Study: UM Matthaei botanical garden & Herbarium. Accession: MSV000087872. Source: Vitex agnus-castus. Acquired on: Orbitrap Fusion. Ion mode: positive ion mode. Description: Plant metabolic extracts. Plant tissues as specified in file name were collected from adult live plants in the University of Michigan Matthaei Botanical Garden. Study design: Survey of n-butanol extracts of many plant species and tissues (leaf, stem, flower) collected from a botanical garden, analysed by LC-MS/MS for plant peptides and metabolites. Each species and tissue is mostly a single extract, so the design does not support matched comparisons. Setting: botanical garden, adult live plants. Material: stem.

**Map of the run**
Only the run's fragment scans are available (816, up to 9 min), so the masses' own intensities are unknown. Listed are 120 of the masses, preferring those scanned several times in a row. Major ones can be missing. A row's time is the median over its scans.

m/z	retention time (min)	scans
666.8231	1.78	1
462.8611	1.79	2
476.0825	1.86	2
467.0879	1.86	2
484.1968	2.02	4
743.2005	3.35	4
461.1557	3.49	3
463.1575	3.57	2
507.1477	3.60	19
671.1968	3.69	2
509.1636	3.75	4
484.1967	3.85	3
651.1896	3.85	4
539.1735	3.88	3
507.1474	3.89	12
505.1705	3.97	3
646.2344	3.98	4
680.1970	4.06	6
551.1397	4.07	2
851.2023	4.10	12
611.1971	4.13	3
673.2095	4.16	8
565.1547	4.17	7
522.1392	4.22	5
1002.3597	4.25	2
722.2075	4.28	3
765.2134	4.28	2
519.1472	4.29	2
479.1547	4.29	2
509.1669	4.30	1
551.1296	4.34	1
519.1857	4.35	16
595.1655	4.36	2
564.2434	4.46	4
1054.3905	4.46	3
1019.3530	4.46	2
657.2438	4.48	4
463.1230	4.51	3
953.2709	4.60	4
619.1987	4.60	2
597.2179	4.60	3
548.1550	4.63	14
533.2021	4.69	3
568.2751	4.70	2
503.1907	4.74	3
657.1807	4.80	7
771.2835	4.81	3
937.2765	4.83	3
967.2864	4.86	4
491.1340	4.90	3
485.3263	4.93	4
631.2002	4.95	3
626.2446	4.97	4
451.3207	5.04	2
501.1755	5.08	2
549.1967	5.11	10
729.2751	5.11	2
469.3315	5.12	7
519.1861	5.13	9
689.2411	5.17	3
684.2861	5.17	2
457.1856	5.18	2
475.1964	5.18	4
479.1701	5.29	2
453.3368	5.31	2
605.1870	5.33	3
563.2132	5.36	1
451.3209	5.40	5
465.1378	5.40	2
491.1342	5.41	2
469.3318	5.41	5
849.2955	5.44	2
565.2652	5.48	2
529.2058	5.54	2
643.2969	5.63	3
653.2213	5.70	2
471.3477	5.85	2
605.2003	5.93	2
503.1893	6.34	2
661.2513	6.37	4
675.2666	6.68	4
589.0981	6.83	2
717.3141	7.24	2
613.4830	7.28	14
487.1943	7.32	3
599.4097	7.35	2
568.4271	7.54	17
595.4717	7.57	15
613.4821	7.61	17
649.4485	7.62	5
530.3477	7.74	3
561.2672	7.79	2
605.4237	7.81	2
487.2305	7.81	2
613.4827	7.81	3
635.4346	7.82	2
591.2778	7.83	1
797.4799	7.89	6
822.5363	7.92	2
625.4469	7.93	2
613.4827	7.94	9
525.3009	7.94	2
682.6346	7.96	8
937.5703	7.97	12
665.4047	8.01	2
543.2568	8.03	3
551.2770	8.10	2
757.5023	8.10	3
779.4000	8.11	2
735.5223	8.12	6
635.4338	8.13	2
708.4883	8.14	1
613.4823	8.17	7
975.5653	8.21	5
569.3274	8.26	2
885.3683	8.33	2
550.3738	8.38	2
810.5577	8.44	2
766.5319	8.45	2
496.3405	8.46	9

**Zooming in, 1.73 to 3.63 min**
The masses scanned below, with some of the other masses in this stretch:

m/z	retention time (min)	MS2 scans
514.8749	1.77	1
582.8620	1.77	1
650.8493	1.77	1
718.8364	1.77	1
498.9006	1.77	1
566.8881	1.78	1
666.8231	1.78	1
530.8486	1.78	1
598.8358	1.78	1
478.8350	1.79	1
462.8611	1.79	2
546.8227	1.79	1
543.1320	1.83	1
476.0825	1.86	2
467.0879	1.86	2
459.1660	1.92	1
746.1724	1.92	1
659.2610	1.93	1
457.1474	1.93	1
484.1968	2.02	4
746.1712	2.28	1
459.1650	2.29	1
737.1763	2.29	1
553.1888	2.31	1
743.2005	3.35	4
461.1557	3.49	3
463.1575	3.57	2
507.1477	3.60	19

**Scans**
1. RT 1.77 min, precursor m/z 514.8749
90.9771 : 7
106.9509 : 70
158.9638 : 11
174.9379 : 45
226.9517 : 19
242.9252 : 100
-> Reads as inorganic or metal-containing ion.

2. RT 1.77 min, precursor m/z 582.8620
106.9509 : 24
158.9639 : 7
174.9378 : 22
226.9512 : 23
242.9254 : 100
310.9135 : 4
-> Reads as inorganic or metal-containing ion.

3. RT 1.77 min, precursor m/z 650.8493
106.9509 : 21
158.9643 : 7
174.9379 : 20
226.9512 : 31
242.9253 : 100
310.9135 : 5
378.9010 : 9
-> Reads as inorganic or metal-containing ion.

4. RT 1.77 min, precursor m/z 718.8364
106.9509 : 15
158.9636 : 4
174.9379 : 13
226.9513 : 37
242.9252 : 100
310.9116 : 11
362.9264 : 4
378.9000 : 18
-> Likely salt cluster ion: C10H10O20Na10K+.

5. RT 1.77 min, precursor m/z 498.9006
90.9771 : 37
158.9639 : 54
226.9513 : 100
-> Reads as salt cluster ion.

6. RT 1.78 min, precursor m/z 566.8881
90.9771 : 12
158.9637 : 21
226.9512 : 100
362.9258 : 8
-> Reads as salt cluster ion.

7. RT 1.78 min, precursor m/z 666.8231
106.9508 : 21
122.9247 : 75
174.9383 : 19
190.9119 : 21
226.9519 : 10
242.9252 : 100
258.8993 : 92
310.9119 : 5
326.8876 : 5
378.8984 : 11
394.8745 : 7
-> Reads as inorganic or metal-containing ion.

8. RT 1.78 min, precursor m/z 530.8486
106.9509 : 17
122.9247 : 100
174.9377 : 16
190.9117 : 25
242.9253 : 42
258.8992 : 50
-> Reads as inorganic or metal-containing ion.

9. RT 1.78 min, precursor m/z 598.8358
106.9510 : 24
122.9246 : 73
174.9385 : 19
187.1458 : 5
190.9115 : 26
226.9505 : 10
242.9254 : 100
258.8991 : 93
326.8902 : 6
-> Reads as inorganic or metal-containing ion.

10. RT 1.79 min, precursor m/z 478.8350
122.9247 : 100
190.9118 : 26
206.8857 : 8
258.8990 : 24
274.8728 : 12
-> Reads as inorganic or metal-containing ion.

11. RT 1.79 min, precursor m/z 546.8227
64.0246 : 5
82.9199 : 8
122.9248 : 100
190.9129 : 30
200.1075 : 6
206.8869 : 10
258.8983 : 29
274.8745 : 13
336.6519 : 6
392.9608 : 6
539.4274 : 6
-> Reads as inorganic or metal-containing ion.

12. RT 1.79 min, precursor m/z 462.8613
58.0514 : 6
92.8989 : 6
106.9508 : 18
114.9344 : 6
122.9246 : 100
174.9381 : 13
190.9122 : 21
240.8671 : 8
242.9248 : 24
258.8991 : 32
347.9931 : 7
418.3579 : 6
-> Reads as inorganic or metal-containing ion.

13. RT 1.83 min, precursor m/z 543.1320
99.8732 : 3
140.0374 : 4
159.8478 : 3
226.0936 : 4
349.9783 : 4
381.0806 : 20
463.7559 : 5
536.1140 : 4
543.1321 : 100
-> Ion formula C21H28NaO15+; adduct and structure open. A better scan would help confirm this.

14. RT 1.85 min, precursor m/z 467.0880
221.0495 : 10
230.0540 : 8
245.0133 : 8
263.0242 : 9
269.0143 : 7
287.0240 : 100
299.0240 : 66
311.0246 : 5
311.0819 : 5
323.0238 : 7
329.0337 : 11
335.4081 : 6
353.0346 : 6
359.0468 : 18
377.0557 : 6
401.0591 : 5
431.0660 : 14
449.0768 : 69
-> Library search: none. Candidate ion formulas, none certain: C20H21Cl2N4O5+ 0.09. Mass differences fit H2O to 449.0768, 2 H2O to 431.0660, C6H12O6 to 287.0240.

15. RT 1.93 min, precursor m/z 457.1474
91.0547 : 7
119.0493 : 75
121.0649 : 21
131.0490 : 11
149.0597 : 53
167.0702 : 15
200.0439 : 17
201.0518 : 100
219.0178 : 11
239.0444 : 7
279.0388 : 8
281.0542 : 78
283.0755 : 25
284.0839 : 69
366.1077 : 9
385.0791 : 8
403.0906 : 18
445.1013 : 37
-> Tentative composition C22H26NaO9+. Another ion of the same compound would help confirm this.

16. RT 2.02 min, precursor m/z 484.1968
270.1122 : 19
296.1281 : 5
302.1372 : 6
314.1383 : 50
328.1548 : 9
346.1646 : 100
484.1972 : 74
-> Assigned product ions: 346.1646 C19H24NO5+, 328.1548 C19H22NO4+, 314.1383 C18H20NO4+, 296.1281 C18H18NO3+, 270.1122 C16H16NO3+. Tentative composition C26H30NO8+.

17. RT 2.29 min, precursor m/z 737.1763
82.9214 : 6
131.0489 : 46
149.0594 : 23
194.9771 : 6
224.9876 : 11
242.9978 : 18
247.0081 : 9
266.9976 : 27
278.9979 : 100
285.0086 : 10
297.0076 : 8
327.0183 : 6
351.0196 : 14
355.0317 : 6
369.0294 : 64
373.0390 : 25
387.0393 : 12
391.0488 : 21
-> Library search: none. Candidate ion formulas, none certain: C22H42O25P+ 0.09.

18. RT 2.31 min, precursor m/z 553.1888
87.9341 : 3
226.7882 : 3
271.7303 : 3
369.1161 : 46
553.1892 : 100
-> C24H34NaO13+; most likely C24H34O13 as [M+Na]+. No structure assigned. Another ion of the same compound would help confirm this.

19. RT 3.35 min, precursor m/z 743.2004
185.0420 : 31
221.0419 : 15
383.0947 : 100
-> Tentative composition C30H40NaO20+.

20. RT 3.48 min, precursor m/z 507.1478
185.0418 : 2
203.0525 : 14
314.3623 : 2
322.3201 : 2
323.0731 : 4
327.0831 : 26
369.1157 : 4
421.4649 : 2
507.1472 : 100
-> Assigned ions: 369.1157 C15H22NaO9+, 327.0831 C16H16NaO6+, 323.0731 C13H16NaO8+, 203.0525 C6H12NaO6+. C22H28NaO12+; most likely C22H28O12 as [M+Na]+. No structure assigned.
Structure candidates for C22H28O12 [M+Na]+, most likely first: O=C(OC1CC(O)(CO)C2C(OC3OC(CO)C(O)C(O)C3O)OC=CC12)c1ccc(O)cc1 (8%); 3,4-Dihydrocatalposide, O=C(OC1C2CCOC(OC3OC(CO)C(O)C(O)C3O)C2C2(CO)OC12)c1ccc(O)cc1 (4%); something else (88%)

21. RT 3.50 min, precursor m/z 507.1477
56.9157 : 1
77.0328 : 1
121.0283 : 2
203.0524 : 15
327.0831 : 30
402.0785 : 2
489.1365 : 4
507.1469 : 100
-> C22H28NaO12+; most likely C22H28O12 as [M+Na]+. No structure assigned.
Structure candidates for C22H28O12 [M+Na]+, most likely first: O=C(OC1CC(O)(CO)C2C(OC3OC(CO)C(O)C(O)C3O)OC=CC12)c1ccc(O)cc1 (8%); 3,4-Dihydrocatalposide, O=C(OC1C2CCOC(OC3OC(CO)C(O)C(O)C3O)C2C2(CO)OC12)c1ccc(O)cc1 (4%); something else (88%)

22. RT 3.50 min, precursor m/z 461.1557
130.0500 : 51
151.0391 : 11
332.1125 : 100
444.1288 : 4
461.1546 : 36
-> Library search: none. Candidate ion formulas, none certain: C22H25N2O9+ 0.73; C23H29N2O4S2+ 0.21. Top candidate: [M+H]+ of C22H24N2O9. Assuming C22H25N2O9+: peaks explained: 332.1125 C17H18NO6+, 130.0500 C5H8NO3+. Mass differences fit C5H7NO3 to 332.1125.

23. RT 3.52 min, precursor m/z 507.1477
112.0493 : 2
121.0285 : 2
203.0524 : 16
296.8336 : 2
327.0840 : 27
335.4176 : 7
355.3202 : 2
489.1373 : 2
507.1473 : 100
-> C22H28NaO12+; most likely C22H28O12 as [M+Na]+. No structure assigned.
Structure candidates for C22H28O12 [M+Na]+, most likely first: O=C(OC1CC(O)(CO)C2C(OC3OC(CO)C(O)C(O)C3O)OC=CC12)c1ccc(O)cc1 (8%); 3,4-Dihydrocatalposide, O=C(OC1C2CCOC(OC3OC(CO)C(O)C(O)C3O)C2C2(CO)OC12)c1ccc(O)cc1 (4%); something else (88%)

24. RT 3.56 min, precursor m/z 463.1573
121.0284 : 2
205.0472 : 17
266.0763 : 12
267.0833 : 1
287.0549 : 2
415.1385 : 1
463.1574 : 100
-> [M+Na]+ of C21H28O10; best candidate, uncertain: COc1cc(C(O)C(CO)Oc2c(OC)cc(C(O)C(O)CO)cc2OC)ccc1O.
Structure candidates for C21H28O10 [M+Na]+, most likely first: COc1cc(C(O)C(CO)Oc2c(OC)cc(C(O)C(O)CO)cc2OC)ccc1O (59%); something else (41%)

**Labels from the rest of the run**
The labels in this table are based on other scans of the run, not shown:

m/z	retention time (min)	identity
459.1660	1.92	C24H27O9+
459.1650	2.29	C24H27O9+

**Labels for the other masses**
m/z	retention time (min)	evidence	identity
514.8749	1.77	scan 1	probably an inorganic or metal-containing ion
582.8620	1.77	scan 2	probably an inorganic or metal-containing ion
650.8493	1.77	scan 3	probably an inorganic or metal-containing ion
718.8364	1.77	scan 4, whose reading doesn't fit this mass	unassigned
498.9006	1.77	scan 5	probably a salt cluster ion
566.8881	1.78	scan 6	probably a salt cluster ion
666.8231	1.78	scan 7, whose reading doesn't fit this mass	unassigned
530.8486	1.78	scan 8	probably an inorganic or metal-containing ion
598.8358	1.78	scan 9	probably an inorganic or metal-containing ion
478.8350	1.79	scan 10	probably an inorganic or metal-containing ion
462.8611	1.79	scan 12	probably an inorganic or metal-containing ion
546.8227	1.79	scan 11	probably an inorganic or metal-containing ion
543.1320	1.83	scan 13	probably C21H28NaO15+
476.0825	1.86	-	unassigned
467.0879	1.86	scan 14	unassigned
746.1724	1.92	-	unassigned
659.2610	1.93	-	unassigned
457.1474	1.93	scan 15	tentatively C22H26NaO9+
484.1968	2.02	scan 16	tentatively C26H30NO8+
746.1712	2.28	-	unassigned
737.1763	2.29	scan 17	unassigned
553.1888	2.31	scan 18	probably C24H34O13 [M+Na]+
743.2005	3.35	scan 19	tentatively C30H40NaO20+
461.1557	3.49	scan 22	unassigned
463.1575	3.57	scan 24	tentatively COc1cc(C(O)C(CO)Oc2c(OC)cc(C(O)C(O)CO)cc2OC)ccc1O, C21H28O10 [M+Na]+
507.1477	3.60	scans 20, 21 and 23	probably C22H28O12 [M+Na]+